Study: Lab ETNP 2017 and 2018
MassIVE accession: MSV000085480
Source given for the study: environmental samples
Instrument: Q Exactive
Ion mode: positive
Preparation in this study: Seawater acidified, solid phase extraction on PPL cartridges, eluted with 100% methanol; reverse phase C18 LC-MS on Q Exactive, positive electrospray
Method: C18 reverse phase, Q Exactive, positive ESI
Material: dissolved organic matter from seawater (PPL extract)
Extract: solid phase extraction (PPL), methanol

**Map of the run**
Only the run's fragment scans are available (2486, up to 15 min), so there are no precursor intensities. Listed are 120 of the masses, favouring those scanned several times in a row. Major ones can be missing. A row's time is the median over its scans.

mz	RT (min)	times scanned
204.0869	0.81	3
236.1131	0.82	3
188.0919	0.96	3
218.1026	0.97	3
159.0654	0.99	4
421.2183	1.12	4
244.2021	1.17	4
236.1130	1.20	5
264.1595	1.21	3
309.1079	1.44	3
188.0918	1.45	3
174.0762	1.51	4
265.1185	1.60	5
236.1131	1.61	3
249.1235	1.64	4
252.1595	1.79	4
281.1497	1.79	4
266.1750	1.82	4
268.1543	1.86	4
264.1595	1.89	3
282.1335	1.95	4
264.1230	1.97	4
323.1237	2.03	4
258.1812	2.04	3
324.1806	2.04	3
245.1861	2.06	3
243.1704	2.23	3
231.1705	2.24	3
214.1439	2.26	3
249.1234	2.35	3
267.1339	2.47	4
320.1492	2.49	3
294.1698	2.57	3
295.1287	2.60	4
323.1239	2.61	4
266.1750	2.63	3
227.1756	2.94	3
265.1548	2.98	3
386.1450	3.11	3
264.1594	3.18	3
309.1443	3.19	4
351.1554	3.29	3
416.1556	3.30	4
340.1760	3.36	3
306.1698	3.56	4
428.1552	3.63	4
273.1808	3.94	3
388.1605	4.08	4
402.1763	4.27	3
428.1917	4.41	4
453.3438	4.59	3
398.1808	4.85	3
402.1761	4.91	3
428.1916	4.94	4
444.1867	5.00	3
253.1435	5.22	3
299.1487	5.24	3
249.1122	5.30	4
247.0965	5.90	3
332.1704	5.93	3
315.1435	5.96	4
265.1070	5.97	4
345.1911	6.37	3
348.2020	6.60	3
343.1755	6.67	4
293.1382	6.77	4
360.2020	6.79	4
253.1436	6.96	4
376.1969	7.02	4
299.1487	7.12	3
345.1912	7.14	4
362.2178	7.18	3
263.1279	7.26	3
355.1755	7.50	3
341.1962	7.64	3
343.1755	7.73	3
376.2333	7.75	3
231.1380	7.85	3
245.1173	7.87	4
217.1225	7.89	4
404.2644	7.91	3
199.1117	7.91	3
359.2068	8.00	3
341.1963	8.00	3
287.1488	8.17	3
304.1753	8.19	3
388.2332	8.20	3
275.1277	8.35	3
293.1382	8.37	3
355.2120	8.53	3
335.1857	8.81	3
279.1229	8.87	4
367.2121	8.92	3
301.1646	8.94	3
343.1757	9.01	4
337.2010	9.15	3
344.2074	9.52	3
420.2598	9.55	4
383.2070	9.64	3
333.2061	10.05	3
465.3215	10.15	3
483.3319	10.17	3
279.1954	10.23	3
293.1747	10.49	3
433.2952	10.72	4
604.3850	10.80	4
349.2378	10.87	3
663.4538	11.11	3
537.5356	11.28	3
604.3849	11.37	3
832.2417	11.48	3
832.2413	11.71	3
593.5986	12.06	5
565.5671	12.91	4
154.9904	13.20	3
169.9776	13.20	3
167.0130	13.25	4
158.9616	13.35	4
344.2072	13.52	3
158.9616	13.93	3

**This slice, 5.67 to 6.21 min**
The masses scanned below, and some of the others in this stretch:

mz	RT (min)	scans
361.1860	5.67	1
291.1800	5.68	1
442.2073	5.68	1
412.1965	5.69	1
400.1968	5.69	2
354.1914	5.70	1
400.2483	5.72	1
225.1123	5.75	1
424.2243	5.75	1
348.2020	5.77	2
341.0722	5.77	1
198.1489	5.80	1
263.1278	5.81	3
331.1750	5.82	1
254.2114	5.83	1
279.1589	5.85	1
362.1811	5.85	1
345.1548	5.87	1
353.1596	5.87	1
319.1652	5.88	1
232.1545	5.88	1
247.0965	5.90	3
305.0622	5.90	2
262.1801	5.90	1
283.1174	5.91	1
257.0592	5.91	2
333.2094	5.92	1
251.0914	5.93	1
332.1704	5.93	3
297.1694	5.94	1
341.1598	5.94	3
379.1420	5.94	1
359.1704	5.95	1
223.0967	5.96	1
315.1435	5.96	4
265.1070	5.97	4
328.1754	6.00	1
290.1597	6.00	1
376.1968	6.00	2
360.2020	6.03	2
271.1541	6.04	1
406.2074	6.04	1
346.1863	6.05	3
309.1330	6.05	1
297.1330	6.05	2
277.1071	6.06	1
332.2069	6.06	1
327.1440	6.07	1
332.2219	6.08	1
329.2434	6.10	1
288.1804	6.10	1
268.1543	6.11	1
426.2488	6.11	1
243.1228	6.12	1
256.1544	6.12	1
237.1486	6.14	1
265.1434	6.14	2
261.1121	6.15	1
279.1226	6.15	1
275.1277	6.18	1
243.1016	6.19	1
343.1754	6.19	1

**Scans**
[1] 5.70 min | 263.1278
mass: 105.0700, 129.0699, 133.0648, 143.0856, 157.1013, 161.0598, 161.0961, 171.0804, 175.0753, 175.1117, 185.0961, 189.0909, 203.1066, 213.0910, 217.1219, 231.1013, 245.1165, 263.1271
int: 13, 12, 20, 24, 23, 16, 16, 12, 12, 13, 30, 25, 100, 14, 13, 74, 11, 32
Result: Ion formula C15H19O4+; adduct and structure open.
Assigned peaks: 105.0700 C8H9+ (C7H10O4 lost); 129.0699 C10H9+ (C5H10O4 lost); 133.0648 C9H9O+ (C6H10O3 lost); 143.0856 C11H11+ (C4H8O4 lost); 157.1013 C12H13+ (C3H6O4 lost); 161.0598 C10H9O2+ (C5H10O2 lost); 161.0961 C11H13O+ (C4H6O3 lost); 171.0804 C12H11O+ (C3H8O3 lost); 175.0753 C11H11O2+ (C4H8O2 lost); 175.1117 C12H15O+ (C3H4O3 lost); 185.0961 C13H13O+ (C2H6O3 lost); 189.0909 C12H13O2+ (C3H6O2 lost); 203.1066 C13H15O2+ (C2H4O2 lost); 213.0910 C14H13O2+; 217.1219 C14H17O2+ (CH2O2 lost); 231.1013 C14H15O3+ (CH4O lost); 245.1165 C15H17O3+ (H2O lost); 263.1271 C15H19O4+ (precursor)

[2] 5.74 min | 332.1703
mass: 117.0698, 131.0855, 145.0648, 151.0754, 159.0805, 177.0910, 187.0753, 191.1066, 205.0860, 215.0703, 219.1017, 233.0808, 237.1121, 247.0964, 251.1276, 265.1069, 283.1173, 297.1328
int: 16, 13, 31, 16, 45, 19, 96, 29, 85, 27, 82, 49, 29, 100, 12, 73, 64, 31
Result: Likely formula C15H22O7 ([M+NH4]+, ion C15H26NO7+).
Assigned peaks: 117.0698 C9H9+; 131.0855 C10H11+; 145.0648 C10H9O+; 151.0754 C9H11O2+ (C6H15NO5 lost); 159.0805 C11H11O+; 177.0910 C11H13O2+; 187.0753 C12H11O2+; 191.1066 C12H15O2+; 205.0860 C12H13O3+; 215.0703 C13H11O3+; 219.1017 C13H15O3+; 233.0808 C13H13O4+; 237.1121 C13H17O4+; 247.0964 C14H15O4+; 251.1276 C14H19O4+; 265.1069 C14H17O5+; 283.1173 C14H19O6+; 297.1328 C15H21O6+ (H2O + NH3 lost)

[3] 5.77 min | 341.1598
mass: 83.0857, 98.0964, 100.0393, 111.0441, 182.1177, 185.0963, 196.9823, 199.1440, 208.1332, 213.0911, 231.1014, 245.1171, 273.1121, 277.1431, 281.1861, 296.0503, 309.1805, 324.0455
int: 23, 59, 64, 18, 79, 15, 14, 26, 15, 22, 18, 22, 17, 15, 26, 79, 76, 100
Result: Ion formula C17H25O7+; adduct and structure open. A better scan would help confirm this. Some main peaks are unassigned, so the spectrum may be mixed.

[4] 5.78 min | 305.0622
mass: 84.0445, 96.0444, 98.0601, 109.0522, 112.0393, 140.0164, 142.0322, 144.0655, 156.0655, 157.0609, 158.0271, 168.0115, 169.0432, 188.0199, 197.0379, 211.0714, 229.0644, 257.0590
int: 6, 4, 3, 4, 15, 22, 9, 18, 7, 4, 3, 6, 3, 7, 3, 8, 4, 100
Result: Ion formula C11H17N2O4S2+; adduct and structure open.
Assigned peaks: 84.0445 C4H6NO+; 112.0393 C5H6NO2+ (C6H11NO2S2 lost); 140.0164 C6H6NOS+ (C5H11NO3S lost); 142.0322 C6H8NOS+ (C5H9NO3S lost); 144.0655 C6H10NO3+ (C5H7NOS2 lost); 156.0655 C7H10NO3+ (C4H7NOS2 lost); 168.0115 C7H6NO2S+ (C4H11NO2S lost); 188.0199 C7H10NOS2+ (C4H7NO3 lost); 211.0714 C9H11N2O4+ (C2H6S2 lost); 257.0590 C10H13N2O4S+ (CH4S lost)

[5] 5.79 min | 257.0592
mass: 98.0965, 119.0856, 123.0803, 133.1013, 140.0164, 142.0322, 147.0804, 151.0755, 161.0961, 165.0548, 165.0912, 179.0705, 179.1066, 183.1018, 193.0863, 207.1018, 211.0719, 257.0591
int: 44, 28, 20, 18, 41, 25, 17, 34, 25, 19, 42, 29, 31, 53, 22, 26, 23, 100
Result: Low-mass fragments fit 165.0912 C10H13O2+, 151.0755 C9H11O2+, 133.1013 C10H13+, 123.0803 C8H11O+, 119.0856 C9H11+, 98.0965 C6H12N+.

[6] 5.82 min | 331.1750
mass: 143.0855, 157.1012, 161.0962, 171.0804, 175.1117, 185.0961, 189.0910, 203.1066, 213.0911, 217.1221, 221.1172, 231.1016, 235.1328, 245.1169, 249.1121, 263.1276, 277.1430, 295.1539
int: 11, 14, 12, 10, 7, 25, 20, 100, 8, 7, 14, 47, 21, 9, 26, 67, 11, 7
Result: Likely formula C16H26O7 ([M+H]+, ion C16H27O7+).
Assigned peaks: 143.0855 C11H11+; 157.1012 C12H13+; 161.0962 C11H13O+; 171.0804 C12H11O+; 175.1117 C12H15O+; 185.0961 C13H13O+; 203.1066 C13H15O2+; 213.0911 C14H13O2+; 217.1221 C14H17O2+; 221.1172 C13H17O3+; 231.1016 C14H15O3+; 235.1328 C14H19O3+; 245.1169 C15H17O3+; 249.1121 C14H17O4+; 263.1276 C15H19O4+; 277.1430 C16H21O4+ (3 H2O lost); 295.1539 C16H23O5+ (2 H2O lost)

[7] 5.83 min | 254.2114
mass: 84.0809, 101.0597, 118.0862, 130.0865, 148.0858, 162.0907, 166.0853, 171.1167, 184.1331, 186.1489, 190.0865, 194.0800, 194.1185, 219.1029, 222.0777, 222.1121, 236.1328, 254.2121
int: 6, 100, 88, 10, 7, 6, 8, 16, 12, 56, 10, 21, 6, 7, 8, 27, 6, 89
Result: Neutral losses: C5H8 to 186.1489. Low-mass fragments fit 130.0865 C6H12NO2+, 118.0862 C5H12NO2+, 101.0597 C5H9O2+, 84.0809 C5H10N+. Formula candidates: C15H28NO2+ 0.37.

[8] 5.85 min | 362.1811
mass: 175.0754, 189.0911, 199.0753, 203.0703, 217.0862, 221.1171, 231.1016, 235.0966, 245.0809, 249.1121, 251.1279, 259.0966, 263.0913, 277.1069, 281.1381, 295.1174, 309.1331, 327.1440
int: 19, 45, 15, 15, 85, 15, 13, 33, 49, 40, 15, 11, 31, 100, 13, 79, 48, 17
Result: Likely formula C16H24O8 ([M+NH4]+, ion C16H28NO8+).
Assigned peaks: 175.0754 C11H11O2+; 189.0911 C12H13O2+; 199.0753 C13H11O2+; 217.0862 C13H13O3+; 221.1171 C13H17O3+; 231.1016 C14H15O3+; 235.0966 C13H15O4+; 245.0809 C14H13O4+; 249.1121 C14H17O4+; 251.1279 C14H19O4+; 259.0966 C15H15O4+; 263.0913 C14H15O5+; 277.1069 C15H17O5+; 281.1381 C15H21O5+; 295.1174 C15H19O6+; 309.1331 C16H21O6+ (2 H2O + NH3 lost); 327.1440 C16H23O7+ (H2O + NH3 lost)

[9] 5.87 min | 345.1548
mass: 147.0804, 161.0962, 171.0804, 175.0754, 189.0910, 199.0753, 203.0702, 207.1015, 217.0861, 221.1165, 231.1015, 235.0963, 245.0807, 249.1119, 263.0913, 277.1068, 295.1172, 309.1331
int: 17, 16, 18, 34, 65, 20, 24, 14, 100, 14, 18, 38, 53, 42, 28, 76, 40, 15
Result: Appears at about the same time as scan 8, and the two masses fit one molecule, C16H24O8, as [M+NH4]+ there and [M+H]+ here. The ion is then C16H25O8+.
Assigned peaks: 147.0804 C10H11O+ (C6H14O7 lost); 161.0962 C11H13O+ (C5H12O7 lost); 171.0804 C12H11O+; 175.0754 C11H11O2+; 189.0910 C12H13O2+; 199.0753 C13H11O2+; 207.1015 C12H15O3+ (C4H10O5 lost); 217.0861 C13H13O3+; 221.1165 C13H17O3+ (C3H8O5 lost); 231.1015 C14H15O3+; 235.0963 C13H15O4+; 245.0807 C14H13O4+; 249.1119 C14H17O4+; 263.0913 C14H15O5+; 277.1068 C15H17O5+; 295.1172 C15H19O6+; 309.1331 C16H21O6+ (2 H2O lost)

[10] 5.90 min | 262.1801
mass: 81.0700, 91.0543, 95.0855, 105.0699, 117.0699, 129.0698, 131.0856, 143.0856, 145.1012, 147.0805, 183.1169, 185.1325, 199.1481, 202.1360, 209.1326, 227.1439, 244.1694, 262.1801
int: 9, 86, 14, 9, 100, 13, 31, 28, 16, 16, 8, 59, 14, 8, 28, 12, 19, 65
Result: Ion formula C16H24NO2+; adduct and structure open.
Assigned peaks: 81.0700 C6H9+ (C10H15NO2 lost); 91.0543 C7H7+ (C9H17NO2 lost); 95.0855 C7H11+ (C9H13NO2 lost); 105.0699 C8H9+ (C8H15NO2 lost); 117.0699 C9H9+ (C7H15NO2 lost); 129.0698 C10H9+ (C6H15NO2 lost); 131.0856 C10H11+ (C6H13NO2 lost); 143.0856 C11H11+ (C5H13NO2 lost); 147.0805 C10H11O+ (C6H13NO lost); 183.1169 C14H15+; 185.1325 C14H17+ (C2H7NO2 lost); 199.1481 C15H19+ (CH5NO2 lost); 209.1326 C16H17+ (2 H2O + NH3 lost); 227.1439 C16H19O+ (H2O + NH3 lost); 244.1694 C16H22NO+ (H2O lost); 262.1801 C16H24NO2+ (precursor)

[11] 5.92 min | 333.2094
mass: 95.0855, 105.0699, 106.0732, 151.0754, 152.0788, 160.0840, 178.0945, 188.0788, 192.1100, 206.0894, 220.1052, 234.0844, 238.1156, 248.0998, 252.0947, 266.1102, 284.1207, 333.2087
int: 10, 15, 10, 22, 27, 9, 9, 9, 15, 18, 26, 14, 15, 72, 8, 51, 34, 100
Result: Low-mass fragments fit 105.0699 C8H9+, 95.0855 C7H11+.

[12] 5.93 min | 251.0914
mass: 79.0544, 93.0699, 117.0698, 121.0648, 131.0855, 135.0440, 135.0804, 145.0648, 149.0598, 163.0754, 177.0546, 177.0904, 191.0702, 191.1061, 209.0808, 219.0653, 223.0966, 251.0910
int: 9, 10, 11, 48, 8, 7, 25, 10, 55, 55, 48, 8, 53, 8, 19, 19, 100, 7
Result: Ion formula C13H15O5+; adduct and structure open.
Assigned peaks: 79.0544 C6H7+ (C7H8O5 lost); 93.0699 C7H9+ (C6H6O5 lost); 117.0698 C9H9+ (C4H6O5 lost); 121.0648 C8H9O+ (C5H6O4 lost); 131.0855 C10H11+ (C3H4O5 lost); 135.0440 C8H7O2+ (C5H8O3 lost); 135.0804 C9H11O+ (C4H4O4 lost); 145.0648 C10H9O+ (C3H6O4 lost); 149.0598 C9H9O2+ (C4H6O3 lost); 163.0754 C10H11O2+ (C3H4O3 lost); 177.0546 C10H9O3+ (C3H6O2 lost); 177.0904 C11H13O2+ (C2H2O3 lost); 191.0702 C11H11O3+ (C2H4O2 lost); 209.0808 C11H13O4+ (C2H2O lost); 219.0653 C12H11O4+ (CH4O lost); 223.0966 C12H15O4+ (CO lost); 251.0910 C13H15O5+ (precursor)

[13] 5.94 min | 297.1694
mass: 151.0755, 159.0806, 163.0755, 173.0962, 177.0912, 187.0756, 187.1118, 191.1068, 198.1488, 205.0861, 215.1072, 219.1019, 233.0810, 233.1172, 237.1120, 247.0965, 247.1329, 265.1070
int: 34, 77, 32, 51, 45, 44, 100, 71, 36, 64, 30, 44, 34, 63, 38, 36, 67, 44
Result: Likely formula C16H24O5 ([M+H]+, ion C16H25O5+).
Assigned peaks: 151.0755 C9H11O2+ (C7H14O3 lost); 159.0806 C11H11O+; 163.0755 C10H11O2+ (C6H14O3 lost); 177.0912 C11H13O2+ (C5H12O3 lost); 187.1118 C13H15O+; 191.1068 C12H15O2+ (C4H10O3 lost); 215.1072 C14H15O2+; 219.1019 C13H15O3+; 233.1172 C14H17O3+; 237.1120 C13H17O4+ (C3H8O lost); 247.1329 C15H19O3+

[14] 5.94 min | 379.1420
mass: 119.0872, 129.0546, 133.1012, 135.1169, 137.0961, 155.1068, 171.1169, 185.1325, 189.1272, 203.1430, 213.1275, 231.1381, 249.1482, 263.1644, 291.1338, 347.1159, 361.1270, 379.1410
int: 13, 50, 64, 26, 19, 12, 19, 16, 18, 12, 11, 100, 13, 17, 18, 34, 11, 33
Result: Neutral losses: CH4O to 347.1159. Low-mass fragments fit 171.1169 C13H15+, 155.1068 C9H15O2+, 137.0961 C9H13O+, 135.1169 C10H15+, 133.1012 C10H13+, 129.0546 C6H9O3+. Formula candidates: C19H24ClN2O4+ 0.24.

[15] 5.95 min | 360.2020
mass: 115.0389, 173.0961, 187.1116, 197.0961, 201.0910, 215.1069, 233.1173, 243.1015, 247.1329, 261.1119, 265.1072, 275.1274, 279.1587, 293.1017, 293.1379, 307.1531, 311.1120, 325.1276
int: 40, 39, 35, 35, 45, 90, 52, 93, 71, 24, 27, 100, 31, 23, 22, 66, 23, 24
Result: Likely formula C17H26O7 ([M+NH4]+, ion C17H30NO7+).
Assigned peaks: 115.0389 C5H7O3+; 173.0961 C12H13O+; 187.1116 C13H15O+; 197.0961 C14H13O+; 215.1069 C14H15O2+; 233.1173 C14H17O3+; 243.1015 C15H15O3+; 247.1329 C15H19O3+; 261.1119 C15H17O4+; 265.1072 C14H17O5+; 275.1274 C16H19O4+; 279.1587 C16H23O4+; 293.1379 C16H21O5+; 307.1531 C17H23O5+ (2 H2O + NH3 lost)

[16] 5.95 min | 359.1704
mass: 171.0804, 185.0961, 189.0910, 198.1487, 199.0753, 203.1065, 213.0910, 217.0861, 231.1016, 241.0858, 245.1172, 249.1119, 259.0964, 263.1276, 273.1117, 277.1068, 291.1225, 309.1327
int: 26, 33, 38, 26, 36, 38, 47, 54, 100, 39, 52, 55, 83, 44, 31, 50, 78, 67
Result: Likely formula C17H26O8 ([M+H]+, ion C17H27O8+).
Assigned peaks: 171.0804 C12H11O+; 185.0961 C13H13O+; 189.0910 C12H13O2+; 213.0910 C14H13O2+; 231.1016 C14H15O3+; 241.0858 C15H13O3+; 245.1172 C15H17O3+; 249.1119 C14H17O4+; 259.0964 C15H15O4+; 263.1276 C15H19O4+; 273.1117 C16H17O4+; 277.1068 C15H17O5+; 291.1225 C16H19O5+; 309.1327 C16H21O6+

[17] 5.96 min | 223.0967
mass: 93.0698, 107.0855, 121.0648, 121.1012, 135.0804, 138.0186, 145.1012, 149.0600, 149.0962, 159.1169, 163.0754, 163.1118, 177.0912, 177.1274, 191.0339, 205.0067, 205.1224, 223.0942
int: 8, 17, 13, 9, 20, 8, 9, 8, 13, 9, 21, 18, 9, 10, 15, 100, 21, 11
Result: Ion formula C12H15O4+; adduct and structure open. Some main peaks are unassigned, so the spectrum may be mixed.

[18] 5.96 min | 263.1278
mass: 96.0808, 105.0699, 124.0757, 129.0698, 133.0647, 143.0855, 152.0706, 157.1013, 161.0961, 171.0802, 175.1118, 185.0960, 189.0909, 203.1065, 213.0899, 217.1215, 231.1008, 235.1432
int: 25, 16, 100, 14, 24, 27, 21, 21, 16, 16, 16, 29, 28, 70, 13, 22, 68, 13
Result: Neutral losses: CH4O to 231.1008, CH2O2 to 217.1215, C2H4O2 to 203.1065. Low-mass fragments fit 157.1013 C12H13+, 143.0855 C11H11+, 129.0698 C10H9+, 124.0757 C7H10NO+, 105.0699 C8H9+, 96.0808 C6H10N+.

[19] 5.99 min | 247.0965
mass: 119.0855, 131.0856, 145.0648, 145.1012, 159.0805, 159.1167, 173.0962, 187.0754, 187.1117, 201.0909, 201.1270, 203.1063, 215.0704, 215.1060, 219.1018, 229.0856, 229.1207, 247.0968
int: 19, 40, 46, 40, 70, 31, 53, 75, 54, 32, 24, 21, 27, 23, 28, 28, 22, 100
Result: Ion formula C14H15O4+; adduct and structure open.
Assigned peaks: 119.0855 C9H11+ (C5H4O4 lost); 131.0856 C10H11+ (C4H4O4 lost); 145.0648 C10H9O+ (C4H6O3 lost); 159.0805 C11H11O+ (C3H4O3 lost); 159.1167 C12H15+ (C2O4 lost); 173.0962 C12H13O+ (C2H2O3 lost); 187.0754 C12H11O2+ (C2H4O2 lost); 201.0909 C13H13O2+ (CH2O2 lost); 203.1063 C13H15O2+ (CO2 lost); 215.0704 C13H11O3+ (CH4O lost); 219.1018 C13H15O3+ (CO lost); 229.0856 C14H13O3+ (H2O lost); 247.0968 C14H15O4+ (precursor)

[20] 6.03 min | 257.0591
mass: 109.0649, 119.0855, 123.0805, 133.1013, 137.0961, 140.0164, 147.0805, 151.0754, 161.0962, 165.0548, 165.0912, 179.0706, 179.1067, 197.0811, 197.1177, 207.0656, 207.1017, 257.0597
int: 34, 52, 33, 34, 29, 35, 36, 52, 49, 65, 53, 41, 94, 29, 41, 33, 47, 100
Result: Low-mass fragments fit 165.0912 C10H13O2+, 137.0961 C9H13O+, 133.1013 C10H13+, 123.0805 C8H11O+, 119.0855 C9H11+, 109.0649 C7H9O+.

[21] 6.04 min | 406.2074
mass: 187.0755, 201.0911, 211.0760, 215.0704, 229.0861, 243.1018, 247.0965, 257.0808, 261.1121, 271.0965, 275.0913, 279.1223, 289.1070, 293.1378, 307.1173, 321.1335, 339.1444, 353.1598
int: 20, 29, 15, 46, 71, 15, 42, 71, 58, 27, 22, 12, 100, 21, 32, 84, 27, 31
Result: Likely formula C18H28O9 ([M+NH4]+, ion C18H32NO9+).
Assigned peaks: 187.0755 C12H11O2+; 201.0911 C13H13O2+; 211.0760 C14H11O2+; 215.0704 C13H11O3+; 243.1018 C15H15O3+; 261.1121 C15H17O4+; 275.0913 C15H15O5+; 279.1223 C15H19O5+; 289.1070 C16H17O5+; 293.1378 C16H21O5+; 307.1173 C16H19O6+; 321.1335 C17H21O6+; 339.1444 C17H23O7+; 353.1598 C18H25O7+ (2 H2O + NH3 lost)

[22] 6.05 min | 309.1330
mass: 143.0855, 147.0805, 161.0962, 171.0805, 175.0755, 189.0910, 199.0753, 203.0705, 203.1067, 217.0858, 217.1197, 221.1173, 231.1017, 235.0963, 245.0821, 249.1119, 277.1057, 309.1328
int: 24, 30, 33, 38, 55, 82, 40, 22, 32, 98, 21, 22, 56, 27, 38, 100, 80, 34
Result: Likely formula C16H20O6 ([M+H]+, ion C16H21O6+).
Assigned peaks: 143.0855 C11H11+ (C5H10O6 lost); 147.0805 C10H11O+ (C6H10O5 lost); 161.0962 C11H13O+ (C5H8O5 lost); 171.0805 C12H11O+ (C4H10O5 lost); 175.0755 C11H11O2+ (C5H10O4 lost); 189.0910 C12H13O2+ (C4H8O4 lost); 199.0753 C13H11O2+; 203.0705 C12H11O3+ (C4H10O3 lost); 203.1067 C13H15O2+ (C3H6O4 lost); 217.0858 C13H13O3+ (C3H8O3 lost); 221.1173 C13H17O3+ (C3H4O3 lost); 231.1017 C14H15O3+ (C2H6O3 lost); 235.0963 C13H15O4+ (C3H6O2 lost); 249.1119 C14H17O4+ (C2H4O2 lost); 309.1328 C16H21O6+ (precursor)

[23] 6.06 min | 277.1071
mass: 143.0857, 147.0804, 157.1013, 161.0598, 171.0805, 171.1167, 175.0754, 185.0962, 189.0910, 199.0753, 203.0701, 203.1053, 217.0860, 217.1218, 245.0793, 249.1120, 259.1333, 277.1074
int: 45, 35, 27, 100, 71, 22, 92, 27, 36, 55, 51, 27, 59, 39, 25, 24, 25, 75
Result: Ion formula C15H17O5+; adduct and structure open.
Assigned peaks: 143.0857 C11H11+ (C4H6O5 lost); 147.0804 C10H11O+ (C5H6O4 lost); 157.1013 C12H13+ (C3H4O5 lost); 161.0598 C10H9O2+ (C5H8O3 lost); 171.0805 C12H11O+ (C3H6O4 lost); 171.1167 C13H15+ (C2H2O5 lost); 175.0754 C11H11O2+ (C4H6O3 lost); 185.0962 C13H13O+ (C2H4O4 lost); 189.0910 C12H13O2+ (C3H4O3 lost); 199.0753 C13H11O2+ (C2H6O3 lost); 203.0701 C12H11O3+ (C3H6O2 lost); 217.0860 C13H13O3+ (C2H4O2 lost); 249.1120 C14H17O4+ (CO lost); 277.1074 C15H17O5+ (precursor)

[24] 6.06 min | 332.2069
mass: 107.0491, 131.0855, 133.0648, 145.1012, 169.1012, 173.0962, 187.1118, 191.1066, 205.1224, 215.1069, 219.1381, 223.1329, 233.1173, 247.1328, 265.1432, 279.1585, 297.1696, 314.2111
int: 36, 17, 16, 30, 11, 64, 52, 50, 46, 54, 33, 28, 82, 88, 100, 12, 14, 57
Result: Likely formula C16H26O6 ([M+NH4]+, ion C16H30NO6+).
Assigned peaks: 107.0491 C7H7O+; 131.0855 C10H11+; 133.0648 C9H9O+; 169.1012 C13H13+; 173.0962 C12H13O+; 187.1118 C13H15O+; 205.1224 C13H17O2+; 215.1069 C14H15O2+; 219.1381 C14H19O2+; 223.1329 C13H19O3+; 233.1173 C14H17O3+; 247.1328 C15H19O3+; 265.1432 C15H21O4+; 279.1585 C16H23O4+ (2 H2O + NH3 lost); 297.1696 C16H25O5+ (H2O + NH3 lost)

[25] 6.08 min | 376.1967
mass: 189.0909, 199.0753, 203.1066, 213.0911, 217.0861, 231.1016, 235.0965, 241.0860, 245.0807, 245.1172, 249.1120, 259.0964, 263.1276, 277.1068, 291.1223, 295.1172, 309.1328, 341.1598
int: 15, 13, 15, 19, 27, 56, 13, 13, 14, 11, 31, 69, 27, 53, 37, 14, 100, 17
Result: Comes out with scan 16, and the two masses fit one molecule, C17H26O8, as [M+H]+ there and [M+NH4]+ here. The ion is then C17H30NO8+.
Assigned peaks: 189.0909 C12H13O2+; 199.0753 C13H11O2+; 203.1066 C13H15O2+; 213.0911 C14H13O2+; 231.1016 C14H15O3+; 245.0807 C14H13O4+; 245.1172 C15H17O3+; 249.1120 C14H17O4+; 259.0964 C15H15O4+; 263.1276 C15H19O4+; 277.1068 C15H17O5+; 291.1223 C16H19O5+; 295.1172 C15H19O6+; 309.1328 C16H21O6+; 341.1598 C17H25O7+ (H2O + NH3 lost)

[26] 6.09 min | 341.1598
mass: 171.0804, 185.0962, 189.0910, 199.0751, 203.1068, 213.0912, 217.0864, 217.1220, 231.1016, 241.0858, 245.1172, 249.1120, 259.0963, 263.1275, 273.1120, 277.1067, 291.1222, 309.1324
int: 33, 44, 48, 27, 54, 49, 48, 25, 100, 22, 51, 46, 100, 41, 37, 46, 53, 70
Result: Comes out with scan 16, and together they fit one molecule, C17H26O8, as [M+H]+ there and [M+H-H2O]+ here. So this ion is probably C17H25O7+.
Assigned peaks: 171.0804 C12H11O+; 185.0962 C13H13O+; 189.0910 C12H13O2+ (C5H12O5 lost); 203.1068 C13H15O2+ (C4H10O5 lost); 213.0912 C14H13O2+; 217.1220 C14H17O2+ (C3H8O5 lost); 231.1016 C14H15O3+; 241.0858 C15H13O3+; 245.1172 C15H17O3+; 249.1120 C14H17O4+ (C3H8O3 lost); 259.0963 C15H15O4+; 263.1275 C15H19O4+ (C2H6O3 lost); 273.1120 C16H17O4+; 277.1067 C15H17O5+; 291.1222 C16H19O5+; 309.1324 C16H21O6+ (CH4O lost)

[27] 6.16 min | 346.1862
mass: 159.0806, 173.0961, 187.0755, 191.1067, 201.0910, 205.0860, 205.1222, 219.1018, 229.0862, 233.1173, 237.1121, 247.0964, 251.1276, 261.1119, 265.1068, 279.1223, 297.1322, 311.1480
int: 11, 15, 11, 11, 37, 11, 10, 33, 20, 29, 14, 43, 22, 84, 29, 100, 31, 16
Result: Likely formula C16H24O7 ([M+NH4]+, ion C16H28NO7+).
Assigned peaks: 159.0806 C11H11O+; 173.0961 C12H13O+; 187.0755 C12H11O2+; 201.0910 C13H13O2+; 205.1222 C13H17O2+; 219.1018 C13H15O3+; 229.0862 C14H13O3+; 233.1173 C14H17O3+; 237.1121 C13H17O4+; 247.0964 C14H15O4+; 251.1276 C14H19O4+; 261.1119 C15H17O4+; 265.1068 C14H17O5+; 279.1223 C15H19O5+; 311.1480 C16H23O6+ (H2O + NH3 lost)

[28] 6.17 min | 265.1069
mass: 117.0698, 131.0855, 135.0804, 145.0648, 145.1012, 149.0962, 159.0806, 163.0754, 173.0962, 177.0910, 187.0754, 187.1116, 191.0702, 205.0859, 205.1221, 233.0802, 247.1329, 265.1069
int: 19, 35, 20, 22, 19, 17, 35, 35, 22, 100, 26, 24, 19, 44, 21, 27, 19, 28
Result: Ion formula C14H17O5+; adduct and structure open.
Assigned peaks: 117.0698 C9H9+ (C5H8O5 lost); 131.0855 C10H11+ (C4H6O5 lost); 135.0804 C9H11O+ (C5H6O4 lost); 145.0648 C10H9O+ (C4H8O4 lost); 149.0962 C10H13O+ (C4H4O4 lost); 159.0806 C11H11O+ (C3H6O4 lost); 163.0754 C10H11O2+ (C4H6O3 lost); 173.0962 C12H13O+ (C2H4O4 lost); 177.0910 C11H13O2+ (C3H4O3 lost); 187.0754 C12H11O2+ (C2H6O3 lost); 187.1116 C13H15O+ (CH2O4 lost); 191.0702 C11H11O3+ (C3H6O2 lost); 205.0859 C12H13O3+ (C2H4O2 lost); 233.0802 C13H13O4+ (CH4O lost); 265.1069 C14H17O5+ (precursor)

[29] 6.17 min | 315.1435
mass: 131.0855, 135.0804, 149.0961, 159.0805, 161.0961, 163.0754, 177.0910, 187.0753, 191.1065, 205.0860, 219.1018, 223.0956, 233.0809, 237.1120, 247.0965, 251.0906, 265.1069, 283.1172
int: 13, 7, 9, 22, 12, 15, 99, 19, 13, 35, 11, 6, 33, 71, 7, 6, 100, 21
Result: This mass peaks at the same time as that of scan 2, and the two masses fit one molecule, C15H22O7, as [M+NH4]+ there and [M+H]+ here. That would make the ion C15H23O7+.
Assigned peaks: 131.0855 C10H11+ (C5H12O7 lost); 135.0804 C9H11O+ (C6H12O6 lost); 149.0961 C10H13O+ (C5H10O6 lost); 159.0805 C11H11O+; 161.0961 C11H13O+ (C4H10O6 lost); 163.0754 C10H11O2+ (C5H12O5 lost); 177.0910 C11H13O2+ (C4H10O5 lost); 187.0753 C12H11O2+; 191.1065 C12H15O2+ (C3H8O5 lost); 205.0860 C12H13O3+; 219.1018 C13H15O3+; 223.0956 C12H15O4+ (C3H8O3 lost); 233.0809 C13H13O4+; 237.1120 C13H17O4+ (C2H6O3 lost); 247.0965 C14H15O4+; 251.0906 C13H15O5+; 265.1069 C14H17O5+; 283.1172 C14H19O6+ (CH4O lost)

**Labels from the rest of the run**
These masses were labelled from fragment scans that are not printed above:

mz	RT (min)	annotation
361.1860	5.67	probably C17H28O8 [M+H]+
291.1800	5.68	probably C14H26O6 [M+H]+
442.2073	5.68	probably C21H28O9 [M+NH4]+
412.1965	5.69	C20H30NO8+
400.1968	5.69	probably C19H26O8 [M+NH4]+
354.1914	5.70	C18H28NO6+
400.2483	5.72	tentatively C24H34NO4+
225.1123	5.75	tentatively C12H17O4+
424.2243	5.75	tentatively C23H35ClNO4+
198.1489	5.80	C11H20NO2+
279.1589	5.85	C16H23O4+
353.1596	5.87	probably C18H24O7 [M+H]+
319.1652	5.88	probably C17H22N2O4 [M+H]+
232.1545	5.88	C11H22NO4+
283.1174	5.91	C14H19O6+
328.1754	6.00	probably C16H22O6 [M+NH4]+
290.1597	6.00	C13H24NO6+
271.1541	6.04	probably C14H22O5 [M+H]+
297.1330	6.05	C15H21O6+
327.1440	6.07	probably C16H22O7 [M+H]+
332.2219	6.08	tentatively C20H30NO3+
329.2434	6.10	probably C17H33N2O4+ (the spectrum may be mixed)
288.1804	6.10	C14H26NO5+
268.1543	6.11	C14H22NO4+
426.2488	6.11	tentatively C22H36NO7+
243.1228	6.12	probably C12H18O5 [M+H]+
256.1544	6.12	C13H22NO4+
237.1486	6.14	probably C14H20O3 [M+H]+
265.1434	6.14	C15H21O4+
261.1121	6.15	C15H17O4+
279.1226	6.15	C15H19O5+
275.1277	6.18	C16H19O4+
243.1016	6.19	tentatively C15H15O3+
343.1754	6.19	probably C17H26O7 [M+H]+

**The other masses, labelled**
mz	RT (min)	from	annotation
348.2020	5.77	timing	probably [M+NH4]+ of the molecule that gives 331.1750 (C16H26O7)
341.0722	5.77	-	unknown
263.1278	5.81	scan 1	C15H19O4+
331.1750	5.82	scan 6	probably C16H26O7 [M+H]+
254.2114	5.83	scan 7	unknown
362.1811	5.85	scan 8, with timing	probably [M+NH4]+ of the molecule that gives 345.1548 (C16H24O8)
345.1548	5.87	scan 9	probably C16H24O8 [M+H]+
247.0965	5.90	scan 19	C14H15O4+
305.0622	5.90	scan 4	C11H17N2O4S2+
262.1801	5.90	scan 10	C16H24NO2+
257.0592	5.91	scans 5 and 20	unknown
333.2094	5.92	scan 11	unknown
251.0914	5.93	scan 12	C13H15O5+
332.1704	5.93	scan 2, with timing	probably [M+NH4]+ of the molecule that gives 315.1435 (C15H22O7)
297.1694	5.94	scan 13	probably C16H24O5 [M+H]+
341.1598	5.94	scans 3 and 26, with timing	probably [M+H-H2O]+ of the molecule that gives 359.1704 (C17H26O8)
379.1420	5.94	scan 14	unknown
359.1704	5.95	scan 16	probably C17H26O8 [M+H]+
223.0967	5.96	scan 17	probably C12H15O4+ (the spectrum may be mixed)
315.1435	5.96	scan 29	probably C15H22O7 [M+H]+
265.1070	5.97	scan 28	C14H17O5+
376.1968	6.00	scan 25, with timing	probably [M+NH4]+ of the molecule that gives 359.1704 (C17H26O8)
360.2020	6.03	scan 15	probably C17H26O7 [M+NH4]+
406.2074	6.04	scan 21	probably C18H28O9 [M+NH4]+
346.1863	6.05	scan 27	probably C16H24O7 [M+NH4]+
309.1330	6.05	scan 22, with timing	probably [M+H-H2O]+ of the molecule that gives 327.1440 (C16H22O7)
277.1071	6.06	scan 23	C15H17O5+
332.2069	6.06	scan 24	probably C16H26O6 [M+NH4]+

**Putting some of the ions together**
- At 5.82 min, 2 masses probably come from one molecule, C16H26O7: 331.1750 [M+H]+ and 348.2020 [M+NH4]+.
- At 5.87 min, 2 masses probably come from one molecule, C16H24O8: 345.1548 [M+H]+ and 362.1811 [M+NH4]+.
- At 5.95 min, 3 masses probably come from one molecule, C17H26O8: 359.1704 [M+H]+, 376.1968 [M+NH4]+ and 341.1598 [M+H-H2O]+.
- At 5.96 min, 2 masses probably come from one molecule, C15H22O7: 315.1435 [M+H]+ and 332.1704 [M+NH4]+.
- At 6.07 min, 2 masses probably come from one molecule, C16H22O7: 327.1440 [M+H]+ and 309.1330 [M+H-H2O]+.